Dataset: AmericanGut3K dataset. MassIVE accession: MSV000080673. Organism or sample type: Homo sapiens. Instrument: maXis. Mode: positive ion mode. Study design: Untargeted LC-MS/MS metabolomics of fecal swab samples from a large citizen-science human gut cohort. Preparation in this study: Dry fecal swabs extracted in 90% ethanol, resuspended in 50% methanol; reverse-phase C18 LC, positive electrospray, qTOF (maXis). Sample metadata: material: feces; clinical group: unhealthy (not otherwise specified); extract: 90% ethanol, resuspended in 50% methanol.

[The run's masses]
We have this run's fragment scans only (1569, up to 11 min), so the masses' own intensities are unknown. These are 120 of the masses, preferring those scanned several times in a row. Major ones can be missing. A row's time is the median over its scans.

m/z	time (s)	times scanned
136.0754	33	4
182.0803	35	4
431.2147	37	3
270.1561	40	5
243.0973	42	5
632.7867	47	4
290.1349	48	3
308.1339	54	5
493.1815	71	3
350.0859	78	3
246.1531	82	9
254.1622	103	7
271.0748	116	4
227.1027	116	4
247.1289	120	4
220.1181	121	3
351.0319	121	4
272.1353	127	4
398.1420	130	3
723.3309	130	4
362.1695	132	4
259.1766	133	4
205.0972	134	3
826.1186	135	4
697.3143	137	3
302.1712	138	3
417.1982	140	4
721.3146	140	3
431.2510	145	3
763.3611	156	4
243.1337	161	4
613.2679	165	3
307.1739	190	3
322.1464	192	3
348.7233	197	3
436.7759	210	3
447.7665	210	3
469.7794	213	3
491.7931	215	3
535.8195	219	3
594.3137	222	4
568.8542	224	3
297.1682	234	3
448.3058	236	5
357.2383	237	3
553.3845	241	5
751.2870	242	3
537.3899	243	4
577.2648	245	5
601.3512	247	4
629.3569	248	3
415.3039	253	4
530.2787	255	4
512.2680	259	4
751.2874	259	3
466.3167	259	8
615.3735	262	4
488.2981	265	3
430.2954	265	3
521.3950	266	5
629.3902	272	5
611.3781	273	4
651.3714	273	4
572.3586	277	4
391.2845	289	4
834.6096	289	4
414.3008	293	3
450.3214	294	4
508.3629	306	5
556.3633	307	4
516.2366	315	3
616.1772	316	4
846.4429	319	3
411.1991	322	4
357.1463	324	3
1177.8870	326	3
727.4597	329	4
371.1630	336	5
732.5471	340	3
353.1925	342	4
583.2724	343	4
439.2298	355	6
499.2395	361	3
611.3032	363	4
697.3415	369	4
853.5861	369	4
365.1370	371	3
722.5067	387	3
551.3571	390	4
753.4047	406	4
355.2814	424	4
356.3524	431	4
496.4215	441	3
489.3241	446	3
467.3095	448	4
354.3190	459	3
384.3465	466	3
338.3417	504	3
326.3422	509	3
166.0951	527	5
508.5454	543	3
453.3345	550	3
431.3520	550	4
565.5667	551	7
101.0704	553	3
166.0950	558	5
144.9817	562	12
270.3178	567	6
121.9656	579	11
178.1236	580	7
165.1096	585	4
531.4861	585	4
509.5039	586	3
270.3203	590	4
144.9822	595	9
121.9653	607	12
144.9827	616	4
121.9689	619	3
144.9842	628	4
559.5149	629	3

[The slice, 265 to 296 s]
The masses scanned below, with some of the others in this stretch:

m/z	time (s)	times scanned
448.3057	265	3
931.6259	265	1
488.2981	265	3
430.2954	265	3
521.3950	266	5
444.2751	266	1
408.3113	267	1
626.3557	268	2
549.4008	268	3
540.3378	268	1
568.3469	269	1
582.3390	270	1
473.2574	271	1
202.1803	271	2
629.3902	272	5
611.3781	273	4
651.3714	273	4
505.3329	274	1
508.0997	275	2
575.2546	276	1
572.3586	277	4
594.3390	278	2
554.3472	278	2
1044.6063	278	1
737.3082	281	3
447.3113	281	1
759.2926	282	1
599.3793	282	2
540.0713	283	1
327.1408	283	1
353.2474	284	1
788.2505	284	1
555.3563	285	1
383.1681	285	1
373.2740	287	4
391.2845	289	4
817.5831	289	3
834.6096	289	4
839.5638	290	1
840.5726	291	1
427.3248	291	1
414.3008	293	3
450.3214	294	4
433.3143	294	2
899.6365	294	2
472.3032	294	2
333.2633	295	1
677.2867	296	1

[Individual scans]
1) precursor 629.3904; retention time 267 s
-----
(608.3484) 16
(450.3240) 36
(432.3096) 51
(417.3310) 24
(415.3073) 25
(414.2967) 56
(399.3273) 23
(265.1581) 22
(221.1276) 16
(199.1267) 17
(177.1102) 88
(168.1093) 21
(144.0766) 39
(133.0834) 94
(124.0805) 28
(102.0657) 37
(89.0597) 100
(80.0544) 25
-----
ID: The ion is C33H57O11+. A better scan would help confirm this. Some main peaks are unassigned, so the spectrum may be mixed.

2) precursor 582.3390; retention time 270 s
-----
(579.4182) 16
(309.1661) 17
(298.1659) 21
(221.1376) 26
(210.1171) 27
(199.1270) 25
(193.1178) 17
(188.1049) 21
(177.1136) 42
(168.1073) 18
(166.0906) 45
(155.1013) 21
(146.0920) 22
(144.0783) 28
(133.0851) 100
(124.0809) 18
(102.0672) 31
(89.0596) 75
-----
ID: Low-mass fragments fit 146.0920 C5H12N3O2+, 89.0596 C4H9O2+. Often a marker: 89.0596 (polyethylene glycol unit); isomers are possible. No formula scored well. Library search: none.

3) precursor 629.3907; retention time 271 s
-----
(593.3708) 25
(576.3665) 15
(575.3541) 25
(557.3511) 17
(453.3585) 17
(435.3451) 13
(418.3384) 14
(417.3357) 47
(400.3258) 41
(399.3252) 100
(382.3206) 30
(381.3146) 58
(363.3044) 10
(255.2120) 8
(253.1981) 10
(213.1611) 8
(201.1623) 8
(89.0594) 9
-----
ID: Ion C33H57O11+, likely [M+H]+ of C33H56O11; structure open.

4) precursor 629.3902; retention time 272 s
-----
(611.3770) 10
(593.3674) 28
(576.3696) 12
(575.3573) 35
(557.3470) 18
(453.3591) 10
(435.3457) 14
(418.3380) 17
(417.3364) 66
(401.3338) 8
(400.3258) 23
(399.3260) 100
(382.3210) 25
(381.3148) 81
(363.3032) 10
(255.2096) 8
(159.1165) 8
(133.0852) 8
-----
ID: Ion C33H57O11+, likely [M+H]+ of C33H56O11; structure open. Class: Steroids and steroid derivatives.
Annotated peaks:
  611.3770: C33H55O10+
  593.3674: C33H53O9+
  575.3573: C33H51O8+
  557.3470: C33H49O7+
  435.3457: C27H47O4+
  417.3364: C27H45O3+
  399.3260: C27H43O2+
  255.2096: C19H27+
  159.1165: C12H15+
  133.0852: C6H13O3+

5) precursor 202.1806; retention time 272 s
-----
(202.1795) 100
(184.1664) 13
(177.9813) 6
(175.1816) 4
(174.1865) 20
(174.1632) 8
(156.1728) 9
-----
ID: The ion is C11H24NO2+. A better scan would help confirm this.

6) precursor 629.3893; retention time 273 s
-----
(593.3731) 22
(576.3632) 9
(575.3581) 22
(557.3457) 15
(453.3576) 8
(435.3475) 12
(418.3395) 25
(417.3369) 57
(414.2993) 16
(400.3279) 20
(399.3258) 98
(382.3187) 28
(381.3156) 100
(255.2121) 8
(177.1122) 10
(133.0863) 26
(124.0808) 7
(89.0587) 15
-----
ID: Ion C33H57O11+, likely [M+H]+ of C33H56O11; structure open.

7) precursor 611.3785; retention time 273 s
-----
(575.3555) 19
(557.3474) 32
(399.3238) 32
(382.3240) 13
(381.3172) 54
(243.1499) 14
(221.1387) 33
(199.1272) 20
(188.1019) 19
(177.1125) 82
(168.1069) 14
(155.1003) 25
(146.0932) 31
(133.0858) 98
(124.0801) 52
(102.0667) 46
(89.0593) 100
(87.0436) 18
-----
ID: Appears at about the same time as scan 3, and together they fit one molecule, C33H56O11, as [M+H]+ there and [M+H-H2O]+ here. So this ion is probably C33H55O10+.
Annotated peaks:
  575.3555: C33H51O8+
  557.3474: C33H49O7+
  399.3238: C27H43O2+
  221.1387: C10H21O5+
  177.1125: C8H17O4+
  133.0858: C6H13O3+
  89.0593: C4H9O2+
  87.0436: C4H7O2+

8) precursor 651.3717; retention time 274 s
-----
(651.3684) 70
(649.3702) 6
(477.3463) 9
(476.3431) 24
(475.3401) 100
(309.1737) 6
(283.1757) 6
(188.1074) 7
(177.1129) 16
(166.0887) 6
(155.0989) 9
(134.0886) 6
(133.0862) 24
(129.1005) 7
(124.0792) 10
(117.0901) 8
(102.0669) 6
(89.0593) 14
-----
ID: Appears at about the same time as scan 3, and the two masses fit one molecule, C33H56O11, as [M+H]+ there and [M+Na]+ here. So this ion is probably C33H56NaO11+.
Annotated peaks:
  651.3684: C33H56NaO11+ precursor
  475.3401: C29H47O5+
  133.0862: C6H13O3+
  117.0901: C6H13O2+
  89.0593: C4H9O2+

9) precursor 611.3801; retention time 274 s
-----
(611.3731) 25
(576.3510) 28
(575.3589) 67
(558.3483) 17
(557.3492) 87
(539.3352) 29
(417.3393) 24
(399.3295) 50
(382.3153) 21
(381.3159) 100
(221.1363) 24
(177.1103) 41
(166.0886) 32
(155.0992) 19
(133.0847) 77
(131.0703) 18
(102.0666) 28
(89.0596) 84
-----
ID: Comes out with scan 3, and together they fit one molecule, C33H56O11, as [M+H]+ there and [M+H-H2O]+ here. That would make the ion C33H55O10+.

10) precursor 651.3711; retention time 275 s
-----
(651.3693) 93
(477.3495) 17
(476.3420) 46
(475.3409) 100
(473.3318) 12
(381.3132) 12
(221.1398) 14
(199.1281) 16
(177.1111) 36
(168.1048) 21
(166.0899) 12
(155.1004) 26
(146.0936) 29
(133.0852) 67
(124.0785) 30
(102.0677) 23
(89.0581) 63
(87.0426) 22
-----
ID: Comes out with scan 3, and the two masses fit one molecule, C33H56O11, as [M+H]+ there and [M+Na]+ here. That would make the ion C33H56NaO11+.

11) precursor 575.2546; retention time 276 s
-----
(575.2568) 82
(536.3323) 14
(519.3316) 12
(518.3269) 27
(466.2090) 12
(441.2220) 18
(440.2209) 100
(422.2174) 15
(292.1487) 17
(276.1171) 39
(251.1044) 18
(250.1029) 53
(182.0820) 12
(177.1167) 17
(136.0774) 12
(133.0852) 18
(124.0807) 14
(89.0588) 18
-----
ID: [M+H]+ of C33H35FN2O6; probably para-Hydroxyatorvastatin, CC(C)c1c(C(=O)Nc2ccc(O)cc2)c(-c2ccccc2)c(-c2ccc(F)cc2)n1CCC(O)CC(O)CC(=O)O or a near isomer. Class: Pyrroles. A better scan would help confirm this.
Annotated peaks:
  575.2568: C33H36FN2O6+ precursor
  466.2090: C26H30N2O6+•
  292.1487: C20H19FN+
  276.1171: C19H15FN+
  250.1029: C17H13FN+
  182.0820: C6H13FNO4+
  136.0774: C5H11FNO2+
Ranked candidates for C33H35FN2O6 [M+H]+:
  0.32 para-Hydroxyatorvastatin, CC(C)c1c(C(=O)Nc2ccc(O)cc2)c(-c2ccccc2)c(-c2ccc(F)cc2)n1CCC(O)CC(O)CC(=O)O
  0.30 ortho-Hydroxyatorvastatin, CC(C)c1c(C(=O)Nc2ccccc2O)c(-c2ccccc2)c(-c2ccc(F)cc2)n1CCC(O)CC(O)CC(=O)O
  0.06 CC(C)c1c(C(=O)Nc2cccc(O)c2)c(-c2ccccc2)c(-c2ccc(F)cc2)n1CCC(O)CC(O)CC(=O)O
  0.32 other

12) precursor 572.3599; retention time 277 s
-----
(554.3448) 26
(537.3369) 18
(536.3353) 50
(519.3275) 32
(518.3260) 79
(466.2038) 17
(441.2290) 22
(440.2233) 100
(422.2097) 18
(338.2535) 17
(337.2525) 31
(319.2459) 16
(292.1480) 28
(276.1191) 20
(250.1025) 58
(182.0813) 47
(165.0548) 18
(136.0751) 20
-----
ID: Ion formula probably C33H50NO7+. Class: Steroids and steroid derivatives.
Annotated peaks:
  554.3448: C33H48NO6+
  536.3353: C33H46NO5+
  518.3260: C33H44NO4+
  338.2535: C16H36NO6+
  337.2525: C24H33O+
  182.0813: C9H12NO3+
  165.0548: C9H9O3+
  136.0751: C8H10NO+

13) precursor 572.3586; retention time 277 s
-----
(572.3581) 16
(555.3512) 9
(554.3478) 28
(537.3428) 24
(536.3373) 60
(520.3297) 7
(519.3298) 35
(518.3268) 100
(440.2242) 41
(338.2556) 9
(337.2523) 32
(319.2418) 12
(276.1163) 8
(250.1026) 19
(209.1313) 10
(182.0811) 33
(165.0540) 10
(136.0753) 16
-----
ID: [M+H]+ of C33H49NO7; probably Tyr-CA, CC(CCC(=O)NC(Cc1ccc(O)cc1)C(=O)O)C1CCC2C3C(O)CC4CC(O)CCC4(C)C3CC(O)C12C or a near isomer. Class: Steroids and steroid derivatives.
Annotated peaks:
  572.3581: C33H50NO7+ precursor
  554.3478: C33H48NO6+
  536.3373: C33H46NO5+
  518.3268: C33H44NO4+
  337.2523: C24H33O+
  319.2418: C24H31+
  209.1313: C16H17+
  182.0811: C9H12NO3+
  165.0540: C9H9O3+
  136.0753: C8H10NO+
Ranked candidates for C33H49NO7 [M+H]+:
  0.11 Tyr-CA, CC(CCC(=O)NC(Cc1ccc(O)cc1)C(=O)O)C1CCC2C3C(O)CC4CC(O)CCC4(C)C3CC(O)C12C
  0.89 other

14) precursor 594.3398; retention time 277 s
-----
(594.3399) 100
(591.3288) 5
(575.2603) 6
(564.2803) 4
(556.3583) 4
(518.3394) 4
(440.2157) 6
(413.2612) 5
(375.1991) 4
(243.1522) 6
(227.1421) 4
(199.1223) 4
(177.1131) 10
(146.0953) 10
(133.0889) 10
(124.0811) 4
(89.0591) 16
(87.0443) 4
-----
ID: Elutes with scan 13, and the two masses fit one molecule, C33H49NO7, as [M+H]+ there and [M+Na]+ here. The ion is then C33H49NNaO7+.

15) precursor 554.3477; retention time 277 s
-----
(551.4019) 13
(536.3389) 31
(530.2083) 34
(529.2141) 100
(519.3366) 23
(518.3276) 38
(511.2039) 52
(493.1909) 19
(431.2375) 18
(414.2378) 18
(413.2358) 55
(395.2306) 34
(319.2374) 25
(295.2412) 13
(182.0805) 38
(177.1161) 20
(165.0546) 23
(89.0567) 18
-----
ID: Ion formula probably C33H48NO6+. Another ion of the same compound would help confirm this.

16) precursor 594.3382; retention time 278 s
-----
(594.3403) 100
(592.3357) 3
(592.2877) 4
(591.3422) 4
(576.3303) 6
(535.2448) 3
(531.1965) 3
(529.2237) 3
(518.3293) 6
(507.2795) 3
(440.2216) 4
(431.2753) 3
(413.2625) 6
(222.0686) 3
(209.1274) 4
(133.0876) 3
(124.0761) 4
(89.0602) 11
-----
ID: Comes out with scan 13, and together they fit one molecule, C33H49NO7, as [M+H]+ there and [M+Na]+ here. The ion is then C33H49NNaO7+.

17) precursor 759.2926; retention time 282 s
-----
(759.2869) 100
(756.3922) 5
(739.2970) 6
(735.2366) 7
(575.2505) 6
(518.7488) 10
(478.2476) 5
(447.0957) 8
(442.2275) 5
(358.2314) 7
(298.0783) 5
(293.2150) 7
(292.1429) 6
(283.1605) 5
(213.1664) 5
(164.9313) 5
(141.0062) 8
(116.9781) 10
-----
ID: Ion formula probably C39H45FN2NaO11+. Another ion of the same compound would help confirm this.
Annotated peaks:
  759.2869: C39H45FN2NaO11+ precursor
  447.0957: C22H17FN2NaO6+
  442.2275: C18H36NO11+
  293.2150: C18H28FNO+•
  283.1605: C18H20FN2+

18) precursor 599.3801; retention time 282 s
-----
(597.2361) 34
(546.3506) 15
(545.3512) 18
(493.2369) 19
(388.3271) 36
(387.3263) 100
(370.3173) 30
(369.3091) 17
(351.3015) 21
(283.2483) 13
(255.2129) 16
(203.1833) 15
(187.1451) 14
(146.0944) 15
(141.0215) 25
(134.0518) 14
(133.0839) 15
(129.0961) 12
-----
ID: Ion formula probably C32H55O10+. A better scan would help confirm this.

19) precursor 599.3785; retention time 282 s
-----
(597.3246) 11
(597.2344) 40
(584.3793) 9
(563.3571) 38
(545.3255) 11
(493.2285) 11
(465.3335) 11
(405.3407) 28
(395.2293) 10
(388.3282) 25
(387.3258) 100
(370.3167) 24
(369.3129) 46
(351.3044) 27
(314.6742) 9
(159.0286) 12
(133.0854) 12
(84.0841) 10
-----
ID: Ion formula probably C32H55O10+.

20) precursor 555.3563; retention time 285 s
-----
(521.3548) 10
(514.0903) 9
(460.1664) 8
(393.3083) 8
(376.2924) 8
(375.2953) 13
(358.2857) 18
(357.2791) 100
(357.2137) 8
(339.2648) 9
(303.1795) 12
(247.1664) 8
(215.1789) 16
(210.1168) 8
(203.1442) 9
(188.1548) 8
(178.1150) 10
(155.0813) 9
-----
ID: Low-mass fragments fit 155.0813 C7H11N2O2+. No formula scored well. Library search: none.

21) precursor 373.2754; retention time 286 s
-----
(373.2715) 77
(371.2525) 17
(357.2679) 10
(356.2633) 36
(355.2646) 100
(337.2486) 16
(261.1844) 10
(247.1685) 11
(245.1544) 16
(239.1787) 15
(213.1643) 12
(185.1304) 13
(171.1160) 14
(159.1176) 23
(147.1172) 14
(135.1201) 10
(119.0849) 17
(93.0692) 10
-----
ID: Mass differences fit H2O to 355.2646. Low-mass fragments fit 171.1160 C13H15+, 119.0849 C9H11+, 93.0692 C7H9+. No formula scored well. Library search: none.

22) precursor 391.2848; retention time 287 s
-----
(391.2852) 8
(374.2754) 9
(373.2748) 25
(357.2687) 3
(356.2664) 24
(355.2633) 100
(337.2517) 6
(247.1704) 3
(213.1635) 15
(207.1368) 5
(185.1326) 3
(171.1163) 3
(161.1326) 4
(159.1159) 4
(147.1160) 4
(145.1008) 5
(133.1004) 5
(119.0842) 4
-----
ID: [M+H-H2O]+ of C24H40O5; probably cholic acid, CC(CCC(=O)O)C1CCC2C3C(O)CC4CC(O)CCC4(C)C3CC(O)C12C or a near isomer. Class: Steroids and steroid derivatives.
Annotated peaks:
  391.2852: C24H39O4+ precursor
  355.2633: C24H35O2+
  337.2517: C24H33O+
  213.1635: C16H21+
  207.1368: C13H19O2+
  161.1326: C12H17+
  145.1008: C11H13+
  133.1004: C10H13+
Ranked candidates:
  0.37 cholic acid, CC(CCC(=O)O)C1CCC2C3C(O)CC4CC(O)CCC4(C)C3CC(O)C12C as [M+H-H2O]+
  0.04 CC(CCC(=O)O)C1CCC2C3CCC4CC(O)CCC4(C)C34OC4CC12C as [M+H]+
  0.04 3beta-Hydroxy-11-oxo-5beta-cholan-24-oic Acid, CC(CCC(=O)O)C1CCC2C3CCC4CC(O)CCC4(C)C3C(=O)CC12C as [M+H]+
  0.04 CC(CCC(=O)O)C1CCC2C3C(O)CC4CC(O)CCC4(C)C3C(O)CC12C as [M+H-H2O]+
  0.04 3alpha,12alpha,15alpha-Trihydroxy-5beta-cholan-24-oic Acid, CC(CCC(=O)O)C1CC(O)C2C3CCC4CC(O)CCC4(C)C3CC(O)C12C as [M+H-H2O]+
  0.47 other

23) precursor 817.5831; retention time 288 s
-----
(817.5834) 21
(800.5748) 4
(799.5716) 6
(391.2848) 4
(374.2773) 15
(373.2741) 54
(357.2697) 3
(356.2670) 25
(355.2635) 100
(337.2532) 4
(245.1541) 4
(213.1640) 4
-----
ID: Comes out with scan 22, and together they fit one molecule, C24H40O5, as [M+H-H2O]+ there and [2M+H]+ here. So this ion is probably C48H81O10+.

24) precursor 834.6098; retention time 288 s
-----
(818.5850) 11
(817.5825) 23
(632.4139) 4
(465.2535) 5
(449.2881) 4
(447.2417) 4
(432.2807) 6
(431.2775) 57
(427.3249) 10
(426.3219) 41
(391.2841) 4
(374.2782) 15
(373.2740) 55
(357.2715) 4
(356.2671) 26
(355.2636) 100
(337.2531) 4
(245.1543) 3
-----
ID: Comes out with scan 22, and the two masses fit one molecule, C24H40O5, as [M+H-H2O]+ there and [2M+NH4]+ here. So this ion is probably C48H84NO10+.

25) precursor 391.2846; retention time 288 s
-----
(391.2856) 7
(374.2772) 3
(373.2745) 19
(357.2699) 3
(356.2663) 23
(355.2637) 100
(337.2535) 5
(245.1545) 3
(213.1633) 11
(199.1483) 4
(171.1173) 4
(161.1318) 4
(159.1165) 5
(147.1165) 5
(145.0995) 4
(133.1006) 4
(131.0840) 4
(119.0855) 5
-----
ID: The ion is C24H39O4+.

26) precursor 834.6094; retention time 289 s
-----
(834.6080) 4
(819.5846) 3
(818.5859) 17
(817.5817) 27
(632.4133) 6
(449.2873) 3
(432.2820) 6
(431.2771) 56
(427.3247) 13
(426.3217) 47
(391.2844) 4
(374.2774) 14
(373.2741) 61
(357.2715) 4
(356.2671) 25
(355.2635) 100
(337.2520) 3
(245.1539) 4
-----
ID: Appears at about the same time as scan 22, and the two masses fit one molecule, C24H40O5, as [M+H-H2O]+ there and [2M+NH4]+ here. That would make the ion C48H84NO10+.

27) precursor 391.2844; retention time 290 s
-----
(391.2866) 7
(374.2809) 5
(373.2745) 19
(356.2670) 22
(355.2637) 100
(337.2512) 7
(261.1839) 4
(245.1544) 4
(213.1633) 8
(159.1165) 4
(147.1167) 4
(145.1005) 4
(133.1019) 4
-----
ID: The ion is C24H39O4+.

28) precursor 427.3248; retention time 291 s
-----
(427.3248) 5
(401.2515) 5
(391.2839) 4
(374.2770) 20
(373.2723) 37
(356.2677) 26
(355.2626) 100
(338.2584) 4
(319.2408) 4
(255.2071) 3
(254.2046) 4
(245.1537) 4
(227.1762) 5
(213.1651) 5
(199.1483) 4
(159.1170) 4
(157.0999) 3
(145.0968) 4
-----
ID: Tentatively cholic acid, CC(CCC(=O)O)C1CCC2C3C(O)CC4CC(O)CCC4(C)C3CC(O)C12C or a related isomer (C24H40O5, [M+NH4]+). Class: Steroids and steroid derivatives. What was isolated is the M+1 isotope of that ion.

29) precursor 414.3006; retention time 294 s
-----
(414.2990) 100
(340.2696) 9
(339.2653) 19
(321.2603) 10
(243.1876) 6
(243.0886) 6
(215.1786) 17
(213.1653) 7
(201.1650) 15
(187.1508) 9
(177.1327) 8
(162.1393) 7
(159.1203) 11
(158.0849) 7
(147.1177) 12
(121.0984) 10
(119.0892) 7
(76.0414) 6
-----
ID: The ion is C26H40NO3+. Possibly formed in the source.

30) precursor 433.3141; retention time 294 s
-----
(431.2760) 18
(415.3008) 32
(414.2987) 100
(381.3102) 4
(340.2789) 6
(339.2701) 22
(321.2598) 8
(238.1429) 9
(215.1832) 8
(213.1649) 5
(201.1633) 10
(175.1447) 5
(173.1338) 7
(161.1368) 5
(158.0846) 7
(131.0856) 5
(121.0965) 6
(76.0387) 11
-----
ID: Low-mass fragments fit 121.0965 C4H13N2O2+, 76.0387 C2H6NO2+. No formula scored well. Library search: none.

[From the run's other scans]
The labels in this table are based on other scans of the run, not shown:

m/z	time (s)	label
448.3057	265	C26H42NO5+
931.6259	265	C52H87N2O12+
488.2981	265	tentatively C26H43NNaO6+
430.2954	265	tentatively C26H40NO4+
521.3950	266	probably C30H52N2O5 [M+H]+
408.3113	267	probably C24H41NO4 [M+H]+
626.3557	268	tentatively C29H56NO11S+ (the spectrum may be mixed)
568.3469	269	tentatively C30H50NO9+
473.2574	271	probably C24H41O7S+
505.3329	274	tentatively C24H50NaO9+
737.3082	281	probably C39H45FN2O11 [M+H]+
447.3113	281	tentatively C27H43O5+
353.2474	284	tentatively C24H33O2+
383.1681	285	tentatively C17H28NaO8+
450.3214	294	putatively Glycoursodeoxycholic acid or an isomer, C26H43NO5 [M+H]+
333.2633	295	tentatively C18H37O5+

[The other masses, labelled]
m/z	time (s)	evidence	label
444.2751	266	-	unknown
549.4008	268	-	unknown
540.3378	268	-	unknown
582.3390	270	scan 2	unknown
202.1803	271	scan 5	probably C11H24NO2+
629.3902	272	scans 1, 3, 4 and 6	probably C33H56O11 [M+H]+
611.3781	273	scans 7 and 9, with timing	probably [M+H-H2O]+ of the molecule that gives 629.3902 (C33H56O11)
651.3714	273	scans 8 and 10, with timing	probably [M+Na]+ of the molecule that gives 629.3902 (C33H56O11)
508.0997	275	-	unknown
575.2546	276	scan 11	likely para-Hydroxyatorvastatin or an isomer, C33H35FN2O6 [M+H]+
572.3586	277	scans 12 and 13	likely Tyr-CA or an isomer, C33H49NO7 [M+H]+
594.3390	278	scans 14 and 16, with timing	probably [M+Na]+ of the molecule that gives 572.3586 (likely Tyr-CA or an isomer)
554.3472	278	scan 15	tentatively C33H48NO6+
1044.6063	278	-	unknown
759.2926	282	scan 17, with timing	probably [M+Na]+ of the molecule that gives 737.3082 (C39H45FN2O11)
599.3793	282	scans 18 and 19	tentatively C32H55O10+
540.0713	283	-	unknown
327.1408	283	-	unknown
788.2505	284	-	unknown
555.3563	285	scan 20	unknown
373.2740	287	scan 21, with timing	probably [M+H-2H2O]+ of the molecule that gives 391.2845 (likely cholic acid or an isomer)
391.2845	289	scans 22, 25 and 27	likely cholic acid or an isomer, C24H40O5 [M+H-H2O]+
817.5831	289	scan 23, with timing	probably [2M+H]+ of the molecule that gives 391.2845 (likely cholic acid or an isomer)
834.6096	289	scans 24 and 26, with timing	probably [2M+NH4]+ of the molecule that gives 391.2845 (likely cholic acid or an isomer)
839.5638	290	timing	probably [2M+Na]+ of the molecule that gives 391.2845 (likely cholic acid or an isomer)
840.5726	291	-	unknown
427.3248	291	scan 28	perhaps an isotope peak of C24H44NO5+
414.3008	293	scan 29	probably C26H40NO3+
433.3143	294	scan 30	unknown
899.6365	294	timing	probably [2M+H]+ of the molecule that gives 450.3214 (putatively Glycoursodeoxycholic acid or an isomer)
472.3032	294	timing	probably [M+Na]+ of the molecule that gives 450.3214 (putatively Glycoursodeoxycholic acid or an isomer)
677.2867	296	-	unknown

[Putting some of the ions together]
- At 272 s, 3 masses probably come from one molecule, C33H56O11: 629.3902 [M+H]+, 651.3714 [M+Na]+ and 611.3781 [M+H-H2O]+.
- At 277 s, 2 masses probably come from one molecule, likely Tyr-CA or an isomer (C33H49NO7): 572.3586 [M+H]+ and 594.3390 [M+Na]+.
- At 281 s, 2 masses probably come from one molecule, C39H45FN2O11: 737.3082 [M+H]+ and 759.2926 [M+Na]+.
- At 289 s, 5 masses probably come from one molecule, likely cholic acid or an isomer (C24H40O5): 391.2845 [M+H-H2O]+, 373.2740 [M+H-2H2O]+, 817.5831 [2M+H]+, 839.5638 [2M+Na]+ and 834.6096 [2M+NH4]+.
- At 294 s, 3 masses probably come from one molecule, putatively Glycoursodeoxycholic acid or an isomer (C26H43NO5): 450.3214 [M+H]+, 472.3032 [M+Na]+ and 899.6365 [2M+H]+.